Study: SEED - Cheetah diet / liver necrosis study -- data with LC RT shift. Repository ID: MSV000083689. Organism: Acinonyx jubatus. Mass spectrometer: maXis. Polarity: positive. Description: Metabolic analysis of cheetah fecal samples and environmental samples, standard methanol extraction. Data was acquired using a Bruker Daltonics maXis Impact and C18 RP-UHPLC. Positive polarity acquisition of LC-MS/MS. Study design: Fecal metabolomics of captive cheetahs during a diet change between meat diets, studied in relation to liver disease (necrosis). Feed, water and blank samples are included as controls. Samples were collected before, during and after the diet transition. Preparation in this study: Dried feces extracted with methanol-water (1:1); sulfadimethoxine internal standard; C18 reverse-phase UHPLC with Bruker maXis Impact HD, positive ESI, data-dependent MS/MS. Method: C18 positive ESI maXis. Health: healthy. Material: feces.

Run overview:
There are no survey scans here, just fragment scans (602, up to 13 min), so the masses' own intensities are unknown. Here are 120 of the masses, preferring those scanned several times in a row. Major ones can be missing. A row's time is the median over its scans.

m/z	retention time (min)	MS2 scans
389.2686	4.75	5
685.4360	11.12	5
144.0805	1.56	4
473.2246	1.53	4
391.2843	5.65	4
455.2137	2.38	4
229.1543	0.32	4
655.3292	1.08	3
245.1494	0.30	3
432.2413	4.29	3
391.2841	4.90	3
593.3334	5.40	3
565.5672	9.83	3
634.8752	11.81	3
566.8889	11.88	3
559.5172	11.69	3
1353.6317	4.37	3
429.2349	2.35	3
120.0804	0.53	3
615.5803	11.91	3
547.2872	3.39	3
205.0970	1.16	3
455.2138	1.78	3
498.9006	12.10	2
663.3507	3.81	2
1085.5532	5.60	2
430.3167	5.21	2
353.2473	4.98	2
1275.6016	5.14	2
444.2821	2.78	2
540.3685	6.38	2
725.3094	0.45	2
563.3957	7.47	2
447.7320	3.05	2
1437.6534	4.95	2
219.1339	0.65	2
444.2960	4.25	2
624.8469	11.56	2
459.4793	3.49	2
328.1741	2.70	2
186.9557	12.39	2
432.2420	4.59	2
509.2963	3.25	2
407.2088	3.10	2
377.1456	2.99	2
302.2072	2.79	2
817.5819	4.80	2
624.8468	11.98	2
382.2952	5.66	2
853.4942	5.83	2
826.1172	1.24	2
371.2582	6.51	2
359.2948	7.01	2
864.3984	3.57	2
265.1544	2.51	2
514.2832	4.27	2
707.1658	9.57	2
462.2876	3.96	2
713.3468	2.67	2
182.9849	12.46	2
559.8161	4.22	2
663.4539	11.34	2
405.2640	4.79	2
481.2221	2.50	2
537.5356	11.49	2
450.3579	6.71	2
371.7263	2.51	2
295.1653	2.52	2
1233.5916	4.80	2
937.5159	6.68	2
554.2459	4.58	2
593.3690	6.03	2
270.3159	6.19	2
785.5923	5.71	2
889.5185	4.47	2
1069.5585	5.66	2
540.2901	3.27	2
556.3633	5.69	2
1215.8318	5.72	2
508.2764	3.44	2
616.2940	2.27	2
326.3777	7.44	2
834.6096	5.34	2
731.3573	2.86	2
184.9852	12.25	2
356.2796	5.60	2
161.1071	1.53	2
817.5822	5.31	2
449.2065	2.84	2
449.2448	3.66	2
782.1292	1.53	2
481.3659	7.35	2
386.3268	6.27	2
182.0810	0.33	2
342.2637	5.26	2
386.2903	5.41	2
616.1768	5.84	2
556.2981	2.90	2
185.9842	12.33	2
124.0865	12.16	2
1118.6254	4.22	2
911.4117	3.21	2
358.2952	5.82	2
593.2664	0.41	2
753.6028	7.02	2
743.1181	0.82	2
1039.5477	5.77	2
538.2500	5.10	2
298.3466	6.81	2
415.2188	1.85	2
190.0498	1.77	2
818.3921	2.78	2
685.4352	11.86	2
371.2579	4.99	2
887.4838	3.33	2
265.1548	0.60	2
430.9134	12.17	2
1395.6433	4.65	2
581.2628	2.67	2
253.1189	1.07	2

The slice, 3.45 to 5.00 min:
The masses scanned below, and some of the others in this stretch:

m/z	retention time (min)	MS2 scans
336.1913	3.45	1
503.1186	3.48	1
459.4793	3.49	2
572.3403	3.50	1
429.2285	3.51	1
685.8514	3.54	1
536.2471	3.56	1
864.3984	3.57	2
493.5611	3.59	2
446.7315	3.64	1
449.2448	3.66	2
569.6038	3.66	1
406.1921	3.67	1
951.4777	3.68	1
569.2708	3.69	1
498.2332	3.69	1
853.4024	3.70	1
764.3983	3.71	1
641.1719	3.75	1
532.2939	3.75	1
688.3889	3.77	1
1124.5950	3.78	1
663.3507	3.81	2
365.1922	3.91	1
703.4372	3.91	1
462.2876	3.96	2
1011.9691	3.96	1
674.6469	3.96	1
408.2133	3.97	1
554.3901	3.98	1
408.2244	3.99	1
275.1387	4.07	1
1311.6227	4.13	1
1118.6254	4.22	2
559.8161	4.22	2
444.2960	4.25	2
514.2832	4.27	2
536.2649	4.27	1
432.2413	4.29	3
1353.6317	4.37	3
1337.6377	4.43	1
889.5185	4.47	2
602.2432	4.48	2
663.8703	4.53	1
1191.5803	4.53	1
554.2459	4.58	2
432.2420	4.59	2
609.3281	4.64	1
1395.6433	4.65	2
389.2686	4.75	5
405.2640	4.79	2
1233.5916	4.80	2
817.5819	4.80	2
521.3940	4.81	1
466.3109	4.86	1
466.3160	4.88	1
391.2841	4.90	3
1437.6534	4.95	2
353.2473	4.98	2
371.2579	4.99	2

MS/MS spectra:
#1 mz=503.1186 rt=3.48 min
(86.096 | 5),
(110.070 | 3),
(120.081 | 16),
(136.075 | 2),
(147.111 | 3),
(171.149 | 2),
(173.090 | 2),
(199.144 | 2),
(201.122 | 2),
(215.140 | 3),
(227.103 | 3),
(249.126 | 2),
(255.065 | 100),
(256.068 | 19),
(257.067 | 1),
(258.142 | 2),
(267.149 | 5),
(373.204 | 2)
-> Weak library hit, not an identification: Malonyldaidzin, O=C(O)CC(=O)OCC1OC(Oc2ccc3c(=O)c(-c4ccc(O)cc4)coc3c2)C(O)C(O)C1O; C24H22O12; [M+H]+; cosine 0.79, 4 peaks. No formula scored well. By mass alone: 120.081 C8H10N+. Often a marker: 120.081 (phenylalanine immonium); isomers are possible.

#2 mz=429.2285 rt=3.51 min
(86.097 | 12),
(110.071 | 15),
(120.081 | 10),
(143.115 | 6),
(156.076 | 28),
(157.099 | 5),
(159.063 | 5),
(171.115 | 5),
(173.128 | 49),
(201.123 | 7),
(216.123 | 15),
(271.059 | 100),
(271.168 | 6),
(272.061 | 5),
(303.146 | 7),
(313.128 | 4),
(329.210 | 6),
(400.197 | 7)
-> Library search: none. No formula scored well. By mass alone: 173.128 C8H17N2O2+, 156.076 C6H10N3O2+, 120.081 C8H10N+, 110.071 C5H8N3+.

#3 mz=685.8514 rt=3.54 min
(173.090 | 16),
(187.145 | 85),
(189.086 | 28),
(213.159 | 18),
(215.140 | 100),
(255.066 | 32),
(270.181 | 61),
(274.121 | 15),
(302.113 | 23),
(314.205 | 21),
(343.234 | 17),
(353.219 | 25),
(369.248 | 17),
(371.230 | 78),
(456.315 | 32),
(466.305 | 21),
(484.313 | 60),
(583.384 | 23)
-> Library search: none. No formula scored well.

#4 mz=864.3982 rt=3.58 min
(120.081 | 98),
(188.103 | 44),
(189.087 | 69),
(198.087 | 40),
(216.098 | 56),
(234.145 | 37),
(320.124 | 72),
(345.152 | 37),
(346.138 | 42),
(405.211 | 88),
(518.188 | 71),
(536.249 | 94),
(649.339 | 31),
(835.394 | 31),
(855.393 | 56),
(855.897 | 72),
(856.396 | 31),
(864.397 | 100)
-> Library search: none. No formula scored well. By mass alone: 120.081 C8H10N+. Often a marker: 120.081 (phenylalanine immonium); isomers are possible.

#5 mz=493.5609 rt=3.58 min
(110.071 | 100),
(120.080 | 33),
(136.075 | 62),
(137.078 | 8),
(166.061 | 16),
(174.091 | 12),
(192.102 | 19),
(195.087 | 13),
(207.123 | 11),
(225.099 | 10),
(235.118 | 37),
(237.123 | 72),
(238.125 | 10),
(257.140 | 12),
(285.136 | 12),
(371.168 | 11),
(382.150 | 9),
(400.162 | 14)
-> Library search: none. No formula scored well. By mass alone: 136.075 C8H10NO+, 120.080 C8H10N+, 110.071 C5H8N3+. Often a marker: 136.075 (tyrosine immonium), 120.080 (phenylalanine immonium), 110.071 (histidine immonium); isomers are possible.

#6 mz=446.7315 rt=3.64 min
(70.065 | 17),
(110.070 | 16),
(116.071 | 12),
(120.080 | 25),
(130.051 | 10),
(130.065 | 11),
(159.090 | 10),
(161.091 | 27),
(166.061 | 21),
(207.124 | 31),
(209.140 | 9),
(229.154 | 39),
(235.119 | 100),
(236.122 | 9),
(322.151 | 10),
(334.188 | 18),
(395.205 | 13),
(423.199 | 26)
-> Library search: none. No formula scored well. By mass alone: 161.091 C6H13N2O3+, 130.065 C9H8N+, 116.071 C5H10NO2+, 110.070 C5H8N3+, 70.065 C4H8N+. Often a marker: 110.070 (histidine immonium), 70.065 (proline immonium); isomers are possible.

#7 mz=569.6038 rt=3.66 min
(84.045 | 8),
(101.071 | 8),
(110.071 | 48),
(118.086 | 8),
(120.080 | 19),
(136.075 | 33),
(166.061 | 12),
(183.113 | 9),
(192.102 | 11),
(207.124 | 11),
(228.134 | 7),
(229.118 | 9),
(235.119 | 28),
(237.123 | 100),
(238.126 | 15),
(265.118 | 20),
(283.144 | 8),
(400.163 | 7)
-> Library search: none. No formula scored well. By mass alone: 136.075 C8H10NO+, 120.080 C8H10N+, 118.086 C5H12NO2+, 110.071 C5H8N3+, 101.071 C4H9N2O+, 84.045 C4H6NO+. Often a marker: 136.075 (tyrosine immonium), 120.080 (phenylalanine immonium), 110.071 (histidine immonium); isomers are possible.

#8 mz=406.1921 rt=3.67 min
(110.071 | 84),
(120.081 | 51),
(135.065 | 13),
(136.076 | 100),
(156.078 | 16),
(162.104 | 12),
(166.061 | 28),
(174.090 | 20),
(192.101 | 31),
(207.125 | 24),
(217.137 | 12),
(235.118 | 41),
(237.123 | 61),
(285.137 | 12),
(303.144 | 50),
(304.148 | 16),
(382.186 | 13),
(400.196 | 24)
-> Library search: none. No formula scored well. By mass alone: 136.076 C8H10NO+, 135.065 C5H11O4+, 120.081 C8H10N+, 110.071 C5H8N3+. Often a marker: 136.076 (tyrosine immonium), 120.081 (phenylalanine immonium), 110.071 (histidine immonium); isomers are possible.

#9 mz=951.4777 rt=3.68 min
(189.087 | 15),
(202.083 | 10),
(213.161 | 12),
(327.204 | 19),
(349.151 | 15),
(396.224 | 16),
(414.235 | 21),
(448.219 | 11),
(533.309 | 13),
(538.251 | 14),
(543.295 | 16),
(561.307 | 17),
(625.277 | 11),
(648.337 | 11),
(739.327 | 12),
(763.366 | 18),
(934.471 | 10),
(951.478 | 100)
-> Tentative composition C42H67N10O15+.
Peaks:
- 951.478 = precursor
- 934.471 = C42H66N10O14+•
- 763.366 = C39H51N6O10+
- 625.277 = C22H41N8O13+
- 327.204 = C16H23N8+
- 202.083 = C8H8N7+

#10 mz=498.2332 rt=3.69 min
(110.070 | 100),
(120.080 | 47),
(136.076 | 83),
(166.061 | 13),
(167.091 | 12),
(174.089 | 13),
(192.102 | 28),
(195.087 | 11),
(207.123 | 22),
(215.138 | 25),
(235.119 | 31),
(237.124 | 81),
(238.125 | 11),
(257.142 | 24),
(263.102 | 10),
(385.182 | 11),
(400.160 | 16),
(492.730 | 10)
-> Tentative composition C23H33N5NaO6+. This ion alone may not settle the call.
Peaks:
- 263.102 = C13H15N2O4+
- 235.119 = C11H15N4O2+
- 215.138 = C10H19N2O3+
- 195.087 = C8H11N4O2+
- 192.102 = C11H14NO2+
- 166.061 = C7H8N3O2+
- 136.076 = C8H10NO+
- 120.080 = C8H10N+
- 110.070 = C5H8N3+

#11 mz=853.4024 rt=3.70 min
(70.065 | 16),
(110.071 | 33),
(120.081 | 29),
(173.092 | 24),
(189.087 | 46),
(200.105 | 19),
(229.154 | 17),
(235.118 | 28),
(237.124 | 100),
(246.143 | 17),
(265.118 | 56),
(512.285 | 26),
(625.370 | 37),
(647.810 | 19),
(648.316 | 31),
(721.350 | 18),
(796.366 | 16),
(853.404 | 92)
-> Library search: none. No formula scored well. By mass alone: 120.081 C8H10N+, 110.071 C5H8N3+, 70.065 C4H8N+. Often a marker: 120.081 (phenylalanine immonium), 110.071 (histidine immonium), 70.065 (proline immonium); isomers are possible.

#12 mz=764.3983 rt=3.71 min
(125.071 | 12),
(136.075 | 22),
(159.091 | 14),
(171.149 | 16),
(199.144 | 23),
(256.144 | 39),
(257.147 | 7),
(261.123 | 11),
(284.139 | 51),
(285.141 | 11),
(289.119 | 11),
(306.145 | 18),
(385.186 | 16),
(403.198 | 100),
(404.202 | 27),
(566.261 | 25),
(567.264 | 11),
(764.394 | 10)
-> Likely CC(C)C(N)C(=O)NC(C(=O)NC(Cc1ccc(O)cc1)C(=O)N1CCCC1C(=O)NC(Cc1c[nH]c2ccccc12)C(=O)NC(C(=O)O)C(C)O)C(C)C or a close isomer (C39H53N7O9, [M+H]+). Class: Polypeptides.
Peaks:
- 764.394 = precursor
- 403.198 = C20H27N4O5+
- 289.119 = C16H13N6+
- 284.139 = C16H18N3O2+
- 261.123 = C14H17N2O3+
- 256.144 = C15H18N3O+
- 199.144 = C10H19N2O2+
- 171.149 = C9H19N2O+
- 159.091 = C10H11N2+
- 136.075 = C8H10NO+
- 125.071 = C6H9N2O+

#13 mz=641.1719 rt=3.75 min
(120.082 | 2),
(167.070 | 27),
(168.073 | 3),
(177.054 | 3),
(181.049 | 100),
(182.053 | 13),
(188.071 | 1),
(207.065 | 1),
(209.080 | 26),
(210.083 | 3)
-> Tentative composition C28H33O17+.
Peaks:
- 209.080 = C11H13O4+
- 181.049 = C9H9O4+
- 167.070 = C9H11O3+

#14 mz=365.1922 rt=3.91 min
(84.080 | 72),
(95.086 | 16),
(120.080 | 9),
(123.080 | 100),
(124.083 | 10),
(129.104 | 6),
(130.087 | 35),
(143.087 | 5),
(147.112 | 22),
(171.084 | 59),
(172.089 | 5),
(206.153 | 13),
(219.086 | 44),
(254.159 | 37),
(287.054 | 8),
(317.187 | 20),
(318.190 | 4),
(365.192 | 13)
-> Ion C16H33N2O3S2+, likely [M+H]+ of C16H32N2O3S2; structure open. Class: Carboxylic acids and derivatives.
Chance of each structure for C16H32N2O3S2 [M+H]+:
- CSCCC(CCCCC(=O)NCCCCC(N)C(=O)O)SC (in silico) (0.18)
- none of these (0.82)
Peaks:
- 365.192 = precursor
- 219.086 = C10H19OS2+
- 206.153 = C13H20NO+
- 171.084 = C9H15OS+
- 147.112 = C6H15N2O2+
- 130.087 = C6H12NO2+
- 123.080 = C8H11O+
- 120.080 = C8H10N+
- 95.086 = C7H11+
- 84.080 = C5H10N+

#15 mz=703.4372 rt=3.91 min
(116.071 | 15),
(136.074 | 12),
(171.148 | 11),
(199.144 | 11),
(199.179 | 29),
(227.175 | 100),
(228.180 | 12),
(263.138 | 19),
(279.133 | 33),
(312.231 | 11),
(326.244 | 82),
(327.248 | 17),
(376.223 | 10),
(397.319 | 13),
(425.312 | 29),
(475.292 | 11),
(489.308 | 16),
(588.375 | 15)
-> Ion C36H59N6O8+, likely [M+H]+ of C36H58N6O8; structure open.
Chance of each structure for C36H58N6O8 [M+H]+:
- CC(C)CC(N)C(=O)NC(CC(C)C)C(=O)NC(C(=O)NC(C(=O)NC(Cc1ccc(O)cc1)C(=O)N1CCCC1C(=O)O)C(C)C)C(C)C (in silico) (0.14)
- none of these (0.86)
Peaks:
- 489.308 = C28H43NO6+•
- 425.312 = C22H41N4O4+
- 376.223 = C20H30N3O4+
- 312.231 = C21H30NO+
- 279.133 = C14H19N2O4+
- 263.138 = C14H19N2O3+
- 227.175 = C12H23N2O2+
- 199.179 = C11H23N2O+
- 199.144 = C10H19N2O2+
- 171.148 = C9H19N2O+
- 136.074 = C6H8N4+•
- 116.071 = C5H10NO2+

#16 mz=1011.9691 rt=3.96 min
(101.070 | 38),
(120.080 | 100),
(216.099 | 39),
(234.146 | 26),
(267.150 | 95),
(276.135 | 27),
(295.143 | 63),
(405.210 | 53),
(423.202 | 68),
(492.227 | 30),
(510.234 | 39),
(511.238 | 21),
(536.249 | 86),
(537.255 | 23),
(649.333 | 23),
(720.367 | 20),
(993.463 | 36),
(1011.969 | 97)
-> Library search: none. No formula scored well. By mass alone: 101.070 C4H9N2O+.

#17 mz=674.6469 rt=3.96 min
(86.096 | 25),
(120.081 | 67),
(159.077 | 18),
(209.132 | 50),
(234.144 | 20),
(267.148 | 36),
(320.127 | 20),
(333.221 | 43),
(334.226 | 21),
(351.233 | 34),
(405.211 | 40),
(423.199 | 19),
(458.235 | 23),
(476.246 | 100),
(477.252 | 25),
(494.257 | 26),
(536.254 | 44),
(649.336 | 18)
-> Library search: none. No formula scored well. By mass alone: 120.081 C8H10N+, 86.096 C5H12N+. Often a marker: 120.081 (phenylalanine immonium), 86.096 (leucine or isoleucine immonium); isomers are possible.

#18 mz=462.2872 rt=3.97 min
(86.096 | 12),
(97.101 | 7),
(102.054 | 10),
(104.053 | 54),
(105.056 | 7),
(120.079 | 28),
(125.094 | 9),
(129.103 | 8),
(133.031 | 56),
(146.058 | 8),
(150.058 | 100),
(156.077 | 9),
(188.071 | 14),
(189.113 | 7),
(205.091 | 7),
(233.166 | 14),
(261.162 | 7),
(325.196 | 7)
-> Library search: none. No formula scored well. By mass alone: 102.054 C4H8NO2+, 97.101 C7H13+, 86.096 C5H12N+.

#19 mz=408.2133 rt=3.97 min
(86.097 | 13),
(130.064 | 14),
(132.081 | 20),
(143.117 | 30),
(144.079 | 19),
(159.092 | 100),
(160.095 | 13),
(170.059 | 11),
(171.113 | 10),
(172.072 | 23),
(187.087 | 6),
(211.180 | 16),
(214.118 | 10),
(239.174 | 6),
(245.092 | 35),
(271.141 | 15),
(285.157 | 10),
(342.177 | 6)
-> Tentative composition C20H30N3O6+. This ion alone may not settle the call.
Peaks:
- 271.141 = C13H21NO5+•
- 245.092 = C13H13N2O3+
- 214.118 = C9H16N3O3+
- 211.180 = C12H23N2O+
- 172.072 = C6H10N3O3+
- 171.113 = C8H15N2O2+
- 170.059 = C11H8NO+
- 159.092 = C10H11N2+
- 143.117 = C7H15N2O+
- 132.081 = C9H10N+
- 130.064 = C9H8N+
- 86.097 = C5H12N+

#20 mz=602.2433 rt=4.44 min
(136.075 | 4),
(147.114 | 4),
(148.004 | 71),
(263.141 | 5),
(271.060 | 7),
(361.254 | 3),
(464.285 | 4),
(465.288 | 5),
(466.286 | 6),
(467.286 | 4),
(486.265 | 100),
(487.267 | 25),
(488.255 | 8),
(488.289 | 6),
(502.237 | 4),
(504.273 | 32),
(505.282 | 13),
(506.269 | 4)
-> Level 2: C26H45NO9S2 | [M+Na]+ | CC(CCC(=O)NCCS(=O)(=O)O)C1CCC2C3CCC4CC(OS(=O)(=O)O)CCC4(C)C3CC(O)C12C The isomer CC(CCC(=O)NCCS(=O)(=O)O)C1CCC2C3C(O)CC4CC(OS(=O)(=O)O)CCC4(C)C3CCC12C fits about as well.
Peaks:
- 505.282 = C25H45O8S+ (CNNaOS lost)
- 504.273 = C26H43NNaO5S+ (H2O4S lost)
- 486.265 = C22H41NNaO9+
- 464.285 = C22H42NO9+
- 148.004 = C2H7NNaO3S+

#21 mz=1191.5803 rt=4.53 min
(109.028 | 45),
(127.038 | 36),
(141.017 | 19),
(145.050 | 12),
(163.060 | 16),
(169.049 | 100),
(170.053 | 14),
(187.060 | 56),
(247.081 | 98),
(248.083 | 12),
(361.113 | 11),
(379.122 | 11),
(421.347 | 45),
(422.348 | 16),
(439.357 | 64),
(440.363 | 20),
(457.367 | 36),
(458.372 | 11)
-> The ion is C57H91O26+. Class: Organooxygen compounds.
Peaks:
- 457.367 = C30H49O3+
- 439.357 = C30H47O2+
- 379.122 = C15H23O11+
- 361.113 = C15H21O10+
- 247.081 = C10H15O7+
- 187.060 = C8H11O5+
- 169.049 = C8H9O4+
- 163.060 = C6H11O5+
- 145.050 = C6H9O4+
- 127.038 = C6H7O3+
- 109.028 = C6H5O2+

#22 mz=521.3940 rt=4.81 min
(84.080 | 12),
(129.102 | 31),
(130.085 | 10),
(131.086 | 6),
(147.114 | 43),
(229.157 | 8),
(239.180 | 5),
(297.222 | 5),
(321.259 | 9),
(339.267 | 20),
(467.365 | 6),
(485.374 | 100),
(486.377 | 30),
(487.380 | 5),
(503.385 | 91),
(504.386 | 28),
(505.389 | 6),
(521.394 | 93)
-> [M+H]+ of Lys-DCA (C30H52N2O5); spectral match. CC(CCC(=O)NC(CCCCN)C(=O)O)C1CCC2C3CCC4CC(O)CCC4(C)C3CC(O)C12C Alternative with the same formula: Lys-CDCA (CC(CCC(=O)NC(CCCCN)C(=O)O)C1CCC2C3C(O)CC4CC(O)CCC4(C)C3CCC12C).
Peaks:
- 521.394 = precursor
- 503.385 = C30H51N2O4+ (H2O lost)
- 485.374 = C30H49N2O3+ (2 H2O lost)
- 239.180 = C18H23+
- 229.157 = C16H21O+
- 131.086 = C10H11+
- 129.102 = C6H13N2O+
- 84.080 = C5H10N+

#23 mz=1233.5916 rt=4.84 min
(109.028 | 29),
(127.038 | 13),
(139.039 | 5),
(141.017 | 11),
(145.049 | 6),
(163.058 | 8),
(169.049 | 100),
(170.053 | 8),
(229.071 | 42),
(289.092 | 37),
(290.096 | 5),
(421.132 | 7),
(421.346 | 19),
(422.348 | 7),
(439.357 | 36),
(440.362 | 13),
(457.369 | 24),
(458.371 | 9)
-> The ion is C59H93O27+. Class: Organooxygen compounds.
Peaks:
- 439.357 = C30H47O2+
- 421.346 = C30H45O+
- 421.132 = C17H25O12+
- 289.092 = C12H17O8+
- 229.071 = C10H13O6+
- 169.049 = C8H9O4+
- 145.049 = C6H9O4+
- 141.017 = C6H5O4+
- 139.039 = C7H7O3+
- 127.038 = C6H7O3+
- 109.028 = C6H5O2+

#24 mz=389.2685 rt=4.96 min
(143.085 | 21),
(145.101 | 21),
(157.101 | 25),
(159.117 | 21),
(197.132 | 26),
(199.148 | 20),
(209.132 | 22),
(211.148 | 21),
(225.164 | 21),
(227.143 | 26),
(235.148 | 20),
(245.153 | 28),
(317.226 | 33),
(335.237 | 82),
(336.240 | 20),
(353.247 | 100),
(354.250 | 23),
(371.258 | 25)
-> The ion is C24H37O4+. Class: Steroids and steroid derivatives.
Peaks:
- 371.258 = C24H35O3+ (H2O lost)
- 353.247 = C24H33O2+ (2 H2O lost)
- 335.237 = C24H31O+ (3 H2O lost)
- 317.226 = C24H29+
- 245.153 = C16H21O2+
- 227.143 = C16H19O+
- 225.164 = C17H21+
- 211.148 = C16H19+
- 209.132 = C16H17+
- 199.148 = C15H19+
- 197.132 = C15H17+
- 159.117 = C12H15+
- 157.101 = C12H13+
- 145.101 = C11H13+
- 143.085 = C11H11+

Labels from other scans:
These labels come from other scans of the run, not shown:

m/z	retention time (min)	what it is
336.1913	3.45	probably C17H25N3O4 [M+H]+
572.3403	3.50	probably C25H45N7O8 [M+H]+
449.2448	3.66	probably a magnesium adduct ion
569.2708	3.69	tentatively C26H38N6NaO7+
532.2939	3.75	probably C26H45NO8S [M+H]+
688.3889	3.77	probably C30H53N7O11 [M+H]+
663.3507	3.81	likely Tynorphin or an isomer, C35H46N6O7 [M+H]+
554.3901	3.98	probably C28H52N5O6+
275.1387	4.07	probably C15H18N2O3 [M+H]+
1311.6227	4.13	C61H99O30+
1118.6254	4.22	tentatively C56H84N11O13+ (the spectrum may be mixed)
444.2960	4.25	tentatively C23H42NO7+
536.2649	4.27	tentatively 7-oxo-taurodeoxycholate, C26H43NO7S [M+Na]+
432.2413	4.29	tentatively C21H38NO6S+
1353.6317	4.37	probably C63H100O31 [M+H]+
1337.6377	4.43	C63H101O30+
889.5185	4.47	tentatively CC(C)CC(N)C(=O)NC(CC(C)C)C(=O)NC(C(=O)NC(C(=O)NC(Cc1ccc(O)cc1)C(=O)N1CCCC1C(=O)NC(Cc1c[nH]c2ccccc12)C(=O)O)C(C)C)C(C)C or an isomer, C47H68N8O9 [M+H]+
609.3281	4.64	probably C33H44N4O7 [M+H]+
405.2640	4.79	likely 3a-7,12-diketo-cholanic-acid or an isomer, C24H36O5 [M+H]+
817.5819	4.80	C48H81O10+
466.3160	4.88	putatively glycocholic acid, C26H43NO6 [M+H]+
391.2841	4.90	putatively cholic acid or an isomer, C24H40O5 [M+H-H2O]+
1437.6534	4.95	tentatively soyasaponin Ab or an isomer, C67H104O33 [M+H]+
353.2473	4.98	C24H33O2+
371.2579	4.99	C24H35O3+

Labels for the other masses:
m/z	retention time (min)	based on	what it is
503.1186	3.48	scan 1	no label
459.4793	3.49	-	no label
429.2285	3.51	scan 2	no label
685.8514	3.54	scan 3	no label
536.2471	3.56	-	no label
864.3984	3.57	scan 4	no label
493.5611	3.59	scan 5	no label
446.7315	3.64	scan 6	no label
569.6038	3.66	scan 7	no label
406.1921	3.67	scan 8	no label
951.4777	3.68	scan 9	tentatively C42H67N10O15+
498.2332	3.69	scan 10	tentatively C23H33N5NaO6+
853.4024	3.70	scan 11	no label
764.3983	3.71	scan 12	likely CC(C)C(N)C(=O)NC(C(=O)NC(Cc1ccc(O)cc1)C(=O)N1CCCC1C(=O)NC(Cc1c[nH]c2ccccc12)C(=O)NC(C(=O)O)C(C)O)C(C)C or an isomer, C39H53N7O9 [M+H]+
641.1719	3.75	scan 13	tentatively C28H33O17+
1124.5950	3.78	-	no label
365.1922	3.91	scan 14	probably C16H32N2O3S2 [M+H]+
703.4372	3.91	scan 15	probably C36H58N6O8 [M+H]+
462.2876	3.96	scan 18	no label
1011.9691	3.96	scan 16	no label
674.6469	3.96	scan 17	no label
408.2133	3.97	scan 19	tentatively C20H30N3O6+
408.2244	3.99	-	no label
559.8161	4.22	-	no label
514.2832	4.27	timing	probably [M+H]+ of the molecule that gives 536.2649 (tentatively 7-oxo-taurodeoxycholate)
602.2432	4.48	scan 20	putatively CC(CCC(=O)NCCS(=O)(=O)O)C1CCC2C3CCC4CC(OS(=O)(=O)O)CCC4(C)C3CC(O)C12C or an isomer, C26H45NO9S2 [M+Na]+
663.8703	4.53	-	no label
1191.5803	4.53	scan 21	C57H91O26+
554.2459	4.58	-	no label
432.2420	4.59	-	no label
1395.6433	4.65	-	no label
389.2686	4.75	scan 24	C24H37O4+
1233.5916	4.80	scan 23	C59H93O27+
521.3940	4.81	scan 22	putatively Lys-DCA or an isomer, C30H52N2O5 [M+H]+
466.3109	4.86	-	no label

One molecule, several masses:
- At 4.27 min, 2 masses probably come from one molecule, tentatively 7-oxo-taurodeoxycholate (C26H43NO7S): 536.2649 [M+Na]+ and 514.2832 [M+H]+.